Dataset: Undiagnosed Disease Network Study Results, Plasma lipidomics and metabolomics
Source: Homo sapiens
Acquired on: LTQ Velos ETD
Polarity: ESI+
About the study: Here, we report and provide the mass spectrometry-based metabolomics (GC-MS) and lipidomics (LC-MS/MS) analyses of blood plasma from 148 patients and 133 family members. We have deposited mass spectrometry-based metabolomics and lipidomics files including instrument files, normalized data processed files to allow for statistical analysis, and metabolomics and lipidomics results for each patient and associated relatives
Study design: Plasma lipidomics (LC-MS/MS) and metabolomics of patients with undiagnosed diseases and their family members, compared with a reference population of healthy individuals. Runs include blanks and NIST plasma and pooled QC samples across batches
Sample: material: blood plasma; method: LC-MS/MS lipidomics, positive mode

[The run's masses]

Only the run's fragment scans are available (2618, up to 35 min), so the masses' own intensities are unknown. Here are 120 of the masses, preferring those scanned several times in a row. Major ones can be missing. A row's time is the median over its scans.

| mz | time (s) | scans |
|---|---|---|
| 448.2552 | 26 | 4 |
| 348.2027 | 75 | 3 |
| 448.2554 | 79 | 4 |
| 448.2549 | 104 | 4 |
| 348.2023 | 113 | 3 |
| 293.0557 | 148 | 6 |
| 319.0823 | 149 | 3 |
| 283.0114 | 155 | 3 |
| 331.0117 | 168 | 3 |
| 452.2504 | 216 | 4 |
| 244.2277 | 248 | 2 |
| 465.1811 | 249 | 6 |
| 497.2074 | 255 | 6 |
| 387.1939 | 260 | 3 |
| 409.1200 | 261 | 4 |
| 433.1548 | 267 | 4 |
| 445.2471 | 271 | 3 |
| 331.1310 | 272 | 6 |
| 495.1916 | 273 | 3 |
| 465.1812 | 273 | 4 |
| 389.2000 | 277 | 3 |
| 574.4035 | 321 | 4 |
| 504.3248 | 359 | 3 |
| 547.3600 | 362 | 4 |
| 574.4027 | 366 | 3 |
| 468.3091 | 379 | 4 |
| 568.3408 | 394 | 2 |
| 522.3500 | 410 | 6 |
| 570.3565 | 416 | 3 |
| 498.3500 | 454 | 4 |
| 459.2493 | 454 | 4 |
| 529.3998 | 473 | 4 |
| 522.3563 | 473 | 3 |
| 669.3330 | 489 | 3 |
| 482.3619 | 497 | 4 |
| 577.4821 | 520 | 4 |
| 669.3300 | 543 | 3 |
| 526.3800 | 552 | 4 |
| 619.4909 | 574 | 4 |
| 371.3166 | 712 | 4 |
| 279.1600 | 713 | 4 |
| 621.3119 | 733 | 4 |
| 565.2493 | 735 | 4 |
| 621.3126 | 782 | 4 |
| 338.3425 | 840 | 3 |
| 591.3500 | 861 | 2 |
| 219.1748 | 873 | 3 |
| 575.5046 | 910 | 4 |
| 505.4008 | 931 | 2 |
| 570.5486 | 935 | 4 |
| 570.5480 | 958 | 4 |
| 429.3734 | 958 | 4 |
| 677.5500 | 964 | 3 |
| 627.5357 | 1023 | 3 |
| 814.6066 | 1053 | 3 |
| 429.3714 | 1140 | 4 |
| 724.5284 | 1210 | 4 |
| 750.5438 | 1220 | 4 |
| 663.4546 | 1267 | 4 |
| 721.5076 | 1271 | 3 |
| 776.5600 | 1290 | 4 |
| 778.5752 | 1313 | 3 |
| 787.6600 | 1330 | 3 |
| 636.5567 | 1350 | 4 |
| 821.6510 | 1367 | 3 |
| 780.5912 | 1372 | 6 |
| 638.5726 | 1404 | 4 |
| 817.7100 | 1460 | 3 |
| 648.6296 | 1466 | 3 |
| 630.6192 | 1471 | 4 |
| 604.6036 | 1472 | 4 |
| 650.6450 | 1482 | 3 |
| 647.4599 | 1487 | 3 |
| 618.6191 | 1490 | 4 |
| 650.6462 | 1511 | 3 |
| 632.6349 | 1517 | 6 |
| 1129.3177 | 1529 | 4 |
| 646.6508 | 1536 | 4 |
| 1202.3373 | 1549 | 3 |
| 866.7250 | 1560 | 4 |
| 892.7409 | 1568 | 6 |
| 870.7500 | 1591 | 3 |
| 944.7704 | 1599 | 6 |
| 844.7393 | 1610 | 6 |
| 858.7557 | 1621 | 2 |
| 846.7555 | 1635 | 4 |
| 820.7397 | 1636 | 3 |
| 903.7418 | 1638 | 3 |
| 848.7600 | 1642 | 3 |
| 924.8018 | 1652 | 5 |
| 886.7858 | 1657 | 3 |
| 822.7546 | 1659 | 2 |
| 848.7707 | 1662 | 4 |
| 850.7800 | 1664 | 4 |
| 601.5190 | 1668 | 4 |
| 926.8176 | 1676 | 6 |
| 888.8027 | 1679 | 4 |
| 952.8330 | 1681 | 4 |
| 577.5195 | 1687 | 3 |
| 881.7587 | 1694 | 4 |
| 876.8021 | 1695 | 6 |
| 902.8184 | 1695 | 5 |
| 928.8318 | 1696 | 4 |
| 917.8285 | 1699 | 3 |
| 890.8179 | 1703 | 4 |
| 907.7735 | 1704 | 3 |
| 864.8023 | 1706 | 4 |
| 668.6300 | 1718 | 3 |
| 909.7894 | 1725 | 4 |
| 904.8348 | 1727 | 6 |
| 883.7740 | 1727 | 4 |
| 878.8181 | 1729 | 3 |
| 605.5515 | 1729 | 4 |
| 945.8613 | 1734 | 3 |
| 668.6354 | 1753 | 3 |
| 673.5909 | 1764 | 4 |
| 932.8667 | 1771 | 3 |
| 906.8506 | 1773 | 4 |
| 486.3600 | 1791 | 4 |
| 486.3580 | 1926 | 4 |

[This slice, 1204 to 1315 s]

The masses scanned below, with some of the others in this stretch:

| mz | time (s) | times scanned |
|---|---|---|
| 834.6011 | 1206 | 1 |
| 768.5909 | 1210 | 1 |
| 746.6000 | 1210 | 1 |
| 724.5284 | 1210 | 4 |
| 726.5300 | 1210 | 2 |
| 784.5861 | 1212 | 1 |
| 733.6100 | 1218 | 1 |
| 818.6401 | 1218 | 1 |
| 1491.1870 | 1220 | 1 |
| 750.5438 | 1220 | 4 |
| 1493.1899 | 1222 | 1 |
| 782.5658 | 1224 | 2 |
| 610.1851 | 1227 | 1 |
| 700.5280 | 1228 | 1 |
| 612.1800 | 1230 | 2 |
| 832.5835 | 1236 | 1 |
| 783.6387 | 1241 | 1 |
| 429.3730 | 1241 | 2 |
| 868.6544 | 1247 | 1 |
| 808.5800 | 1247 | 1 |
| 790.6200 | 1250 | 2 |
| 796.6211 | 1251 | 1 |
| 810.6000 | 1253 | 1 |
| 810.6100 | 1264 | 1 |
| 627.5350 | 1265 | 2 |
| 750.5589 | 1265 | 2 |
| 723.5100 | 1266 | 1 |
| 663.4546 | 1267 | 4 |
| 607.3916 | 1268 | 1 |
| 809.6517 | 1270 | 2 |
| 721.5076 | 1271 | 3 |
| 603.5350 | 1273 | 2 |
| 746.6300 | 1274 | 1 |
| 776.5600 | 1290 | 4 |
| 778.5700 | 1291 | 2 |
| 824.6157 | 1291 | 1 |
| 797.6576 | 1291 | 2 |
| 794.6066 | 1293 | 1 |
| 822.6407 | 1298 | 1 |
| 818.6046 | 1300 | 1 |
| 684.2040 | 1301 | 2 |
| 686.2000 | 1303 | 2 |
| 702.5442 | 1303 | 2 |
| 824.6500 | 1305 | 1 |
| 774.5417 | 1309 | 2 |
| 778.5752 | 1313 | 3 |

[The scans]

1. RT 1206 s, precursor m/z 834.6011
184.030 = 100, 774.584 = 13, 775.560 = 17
C48H85NO8P+; most likely C48H84NO8P as [M+H]+. No structure assigned. Confidence 0.77.
Peak formulas, by exact mass:
774.584 = C46H81NO6P+ (C2H4O2 lost)

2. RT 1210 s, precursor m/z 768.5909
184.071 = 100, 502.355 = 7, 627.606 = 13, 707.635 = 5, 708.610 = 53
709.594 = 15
Best ion formula, uncertain: C44H83NO7P+.

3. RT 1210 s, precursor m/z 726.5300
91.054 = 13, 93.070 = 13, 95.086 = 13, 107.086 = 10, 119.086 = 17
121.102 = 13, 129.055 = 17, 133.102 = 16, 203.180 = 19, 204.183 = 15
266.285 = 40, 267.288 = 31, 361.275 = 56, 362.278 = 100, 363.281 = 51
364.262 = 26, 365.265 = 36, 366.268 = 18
Fragments with one fitting formula: 133.102 C10H13+, 129.055 C6H9O3+, 121.102 C9H13+, 119.086 C9H11+, 107.086 C8H11+, 95.086 C7H11+, 93.070 C7H9+, 91.054 C7H7+.

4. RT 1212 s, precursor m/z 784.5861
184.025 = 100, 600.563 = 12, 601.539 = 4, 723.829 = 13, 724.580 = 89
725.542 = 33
A weak lead: PC 36:3, C44H82NO8P, [M+H]+. This scan alone may not settle the call. Confidence 0.68.
Peak formulas, by exact mass:
184.025 = C7H6NO5+
724.580 = C43H81O6P+•

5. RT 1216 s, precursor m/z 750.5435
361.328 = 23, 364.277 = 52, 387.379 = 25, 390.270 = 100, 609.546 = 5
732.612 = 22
The ion is C43H77NO7P+. Confidence 0.98. Likely class: Glycerophospholipids. This scan alone may not settle the call.

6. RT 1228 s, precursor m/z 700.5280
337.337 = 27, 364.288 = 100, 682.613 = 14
Probably PE 34:1, C39H76NO8P, as [M+H-H2O]+. This scan alone may not settle the call. Confidence 0.73.

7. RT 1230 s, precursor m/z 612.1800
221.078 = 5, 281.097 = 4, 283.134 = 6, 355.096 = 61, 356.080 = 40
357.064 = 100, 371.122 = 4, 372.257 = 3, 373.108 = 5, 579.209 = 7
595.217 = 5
Likely siloxane background ion. This scan alone may not settle the call. Confidence 0.92.

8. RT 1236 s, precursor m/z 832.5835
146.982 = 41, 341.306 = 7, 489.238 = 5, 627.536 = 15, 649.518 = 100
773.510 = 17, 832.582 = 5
A weak lead: PC 38:4, C46H84NO8P, [M+Na]+. Confidence 0.50.
Peak formulas, by exact mass:
146.982 = C2H5NaO4P+
341.306 = C21H41O3+
489.238 = C25H39NaO6P+
773.510 = C43H75NaO8P+ (C3H9N lost)
832.582 = precursor

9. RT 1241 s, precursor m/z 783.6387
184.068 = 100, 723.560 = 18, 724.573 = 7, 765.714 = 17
Best ion formula, uncertain: C45H88N2O6P+. This scan alone may not settle the call.

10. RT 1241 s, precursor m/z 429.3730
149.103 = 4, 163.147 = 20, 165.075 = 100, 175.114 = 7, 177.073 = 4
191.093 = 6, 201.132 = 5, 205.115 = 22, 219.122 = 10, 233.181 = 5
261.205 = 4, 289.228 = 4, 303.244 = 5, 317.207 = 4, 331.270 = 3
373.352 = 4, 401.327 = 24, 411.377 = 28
The ion is C29H49O2+. This scan alone may not settle the call. Much of the strong signal is not assigned to this ion.

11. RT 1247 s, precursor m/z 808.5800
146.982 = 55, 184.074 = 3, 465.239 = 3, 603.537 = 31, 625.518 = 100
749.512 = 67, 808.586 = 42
Best ion formula, uncertain: C44H84NNaO8P+. Confidence 0.64. Likely class: Glycerophospholipids.
Peak formulas, by exact mass:
146.982 = C2H5NaO4P+
749.512 = C41H75NaO8P+ (C3H9N lost)
808.586 = precursor

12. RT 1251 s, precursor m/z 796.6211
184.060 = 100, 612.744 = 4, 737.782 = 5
A weak lead: PC 38:2, C46H88NO8P, [M+H-H2O]+. Confidence 0.56.
Peak formulas, by exact mass:
184.060 = C8H10NO4+

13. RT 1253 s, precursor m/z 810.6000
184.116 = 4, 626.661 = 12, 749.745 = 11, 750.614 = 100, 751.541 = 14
A weak lead: PC 38:4, C46H84NO8P, [M+H]+. Confidence 0.66.
Peak formulas, by exact mass:
626.661 = C44H84N+

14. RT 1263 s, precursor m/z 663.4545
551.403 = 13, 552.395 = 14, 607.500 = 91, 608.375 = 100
The ion is C42H64O4P+. This scan alone may not settle the call. Much of the strong signal is not assigned to this ion.

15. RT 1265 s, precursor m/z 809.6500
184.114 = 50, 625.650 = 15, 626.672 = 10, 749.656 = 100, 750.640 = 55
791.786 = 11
Best ion formula, uncertain: C47H90N2O6P+. This scan alone may not settle the call. Confidence 0.69.
Peak formulas, by exact mass:
750.640 = C45H87N2O4P+•

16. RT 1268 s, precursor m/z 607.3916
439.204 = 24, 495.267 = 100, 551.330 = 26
C38H56O4P+; most likely C38H55O4P as [M+H]+. No structure assigned. Confidence 0.88.
Chance of each structure for C38H55O4P [M+H]+:
16% CC(C)(C)c1ccc(OP(=O)(Oc2ccc(C(C)(C)C)cc2C(C)(C)C)Oc2ccc(C(C)(C)C)cc2C(C)(C)C)cc1 (in silico)
4% (2-tert-butylphenyl) bis(2,4-ditert-butylphenyl) phosphate, CC(C)(C)c1ccc(OP(=O)(Oc2ccccc2C(C)(C)C)Oc2ccc(C(C)(C)C)cc2C(C)(C)C)c(C(C)(C)C)c1
80% other
Peak formulas, by exact mass:
439.204 = C26H32O4P+
495.267 = C30H40O4P+
551.330 = C34H48O4P+ (C4H8 lost)

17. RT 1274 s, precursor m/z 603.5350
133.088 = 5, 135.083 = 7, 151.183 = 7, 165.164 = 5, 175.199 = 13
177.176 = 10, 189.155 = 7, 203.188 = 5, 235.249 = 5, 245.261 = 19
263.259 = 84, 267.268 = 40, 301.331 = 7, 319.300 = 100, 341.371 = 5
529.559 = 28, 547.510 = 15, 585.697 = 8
Best ion formula, uncertain: C39H71O4+. Confidence 0.80.
Peak formulas, by exact mass:
165.164 = C12H21+
267.268 = C18H35O+
319.300 = C22H39O+
547.510 = C36H67O3+ (C3H4O lost)

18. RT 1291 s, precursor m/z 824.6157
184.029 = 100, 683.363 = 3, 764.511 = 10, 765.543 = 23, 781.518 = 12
Best ion formula, uncertain: C47H87NO8P+. This scan alone may not settle the call. Confidence 0.83.
Peak formulas, by exact mass:
184.029 = C8H9O3P+•
765.543 = C44H78O8P+ (C3H9N lost)

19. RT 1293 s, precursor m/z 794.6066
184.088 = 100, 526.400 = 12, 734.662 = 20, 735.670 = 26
Best ion formula, uncertain: C46H85NO7P+. This scan alone may not settle the call. Confidence 0.84.
Peak formulas, by exact mass:
184.088 = C13H12O+•

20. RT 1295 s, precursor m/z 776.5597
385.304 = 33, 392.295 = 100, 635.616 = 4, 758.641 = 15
Best ion formula, uncertain: C45H79NO7P+. This scan alone may not settle the call. Confidence 0.74.

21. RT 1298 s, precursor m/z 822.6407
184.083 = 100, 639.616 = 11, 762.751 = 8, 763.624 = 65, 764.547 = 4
Best ion formula, uncertain: C48H89NO7P+. This scan alone may not settle the call.

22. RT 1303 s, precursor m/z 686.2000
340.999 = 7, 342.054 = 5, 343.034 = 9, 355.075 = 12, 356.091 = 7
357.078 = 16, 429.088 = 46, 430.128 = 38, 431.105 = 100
Likely siloxane background ion. This scan alone may not settle the call. Confidence 0.93.

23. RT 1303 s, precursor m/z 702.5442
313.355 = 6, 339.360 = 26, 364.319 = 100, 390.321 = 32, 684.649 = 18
The ion is C39H77NO7P+. This scan alone may not settle the call.

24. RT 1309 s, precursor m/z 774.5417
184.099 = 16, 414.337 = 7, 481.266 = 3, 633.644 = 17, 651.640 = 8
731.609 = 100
Best ion formula, uncertain: C43H78NNaO7P+. This ion alone may not settle the call. Much of the strong signal is not assigned to this ion.

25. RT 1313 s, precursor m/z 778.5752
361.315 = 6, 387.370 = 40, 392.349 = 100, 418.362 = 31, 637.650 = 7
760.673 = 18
The ion is C45H81NO7P+. This scan alone may not settle the call.

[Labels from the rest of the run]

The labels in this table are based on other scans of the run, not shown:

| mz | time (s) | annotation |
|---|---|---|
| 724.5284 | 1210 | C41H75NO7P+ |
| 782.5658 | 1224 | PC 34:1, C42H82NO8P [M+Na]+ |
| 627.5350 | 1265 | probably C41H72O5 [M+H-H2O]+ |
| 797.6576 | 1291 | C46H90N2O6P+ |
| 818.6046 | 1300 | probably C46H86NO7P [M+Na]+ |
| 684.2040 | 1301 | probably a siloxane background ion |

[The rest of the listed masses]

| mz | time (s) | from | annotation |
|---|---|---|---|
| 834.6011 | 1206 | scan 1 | probably C48H84NO8P [M+H]+ |
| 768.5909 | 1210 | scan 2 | tentatively C44H83NO7P+ |
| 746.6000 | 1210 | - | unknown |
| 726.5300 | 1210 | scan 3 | unknown |
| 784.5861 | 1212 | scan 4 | tentatively PC 36:3, C44H82NO8P [M+H]+ |
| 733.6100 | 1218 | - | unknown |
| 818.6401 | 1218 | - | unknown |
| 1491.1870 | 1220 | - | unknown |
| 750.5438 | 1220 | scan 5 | probably C43H77NO7P+ |
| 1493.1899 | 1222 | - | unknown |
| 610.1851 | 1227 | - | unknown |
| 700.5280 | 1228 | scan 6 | likely PE 34:1, C39H76NO8P [M+H-H2O]+ |
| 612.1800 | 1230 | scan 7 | probably a siloxane background ion |
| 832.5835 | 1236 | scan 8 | tentatively PC 38:4, C46H84NO8P [M+Na]+ |
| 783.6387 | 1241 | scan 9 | tentatively C45H88N2O6P+ |
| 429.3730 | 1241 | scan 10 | probably C29H49O2+ (the spectrum may be mixed) |
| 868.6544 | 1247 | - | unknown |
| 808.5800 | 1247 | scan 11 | tentatively C44H84NNaO8P+ |
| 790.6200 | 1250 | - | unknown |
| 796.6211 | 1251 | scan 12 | tentatively PC 38:2, C46H88NO8P [M+H-H2O]+ |
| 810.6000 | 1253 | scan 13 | tentatively PC 38:4, C46H84NO8P [M+H]+ |
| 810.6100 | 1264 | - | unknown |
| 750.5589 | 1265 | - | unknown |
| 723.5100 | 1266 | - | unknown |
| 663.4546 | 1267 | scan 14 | probably C42H64O4P+ (the spectrum may be mixed) |
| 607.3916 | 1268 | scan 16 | probably C38H55O4P [M+H]+ |
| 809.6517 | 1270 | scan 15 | tentatively C47H90N2O6P+ |
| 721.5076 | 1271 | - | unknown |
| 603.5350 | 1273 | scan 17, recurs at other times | tentatively C39H71O4+ (perhaps background, or a peak's tail) |
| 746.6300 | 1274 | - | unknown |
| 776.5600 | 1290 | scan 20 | tentatively C45H79NO7P+ |
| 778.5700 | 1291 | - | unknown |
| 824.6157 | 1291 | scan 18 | tentatively C47H87NO8P+ |
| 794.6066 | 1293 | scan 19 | tentatively C46H85NO7P+ |
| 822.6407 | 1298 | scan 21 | tentatively C48H89NO7P+ |
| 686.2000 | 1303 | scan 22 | probably a siloxane background ion |
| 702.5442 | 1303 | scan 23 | probably C39H77NO7P+ |
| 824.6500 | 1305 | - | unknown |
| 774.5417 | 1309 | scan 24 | tentatively C43H78NNaO7P+ (the spectrum may be mixed) |
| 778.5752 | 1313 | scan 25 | probably C45H81NO7P+ |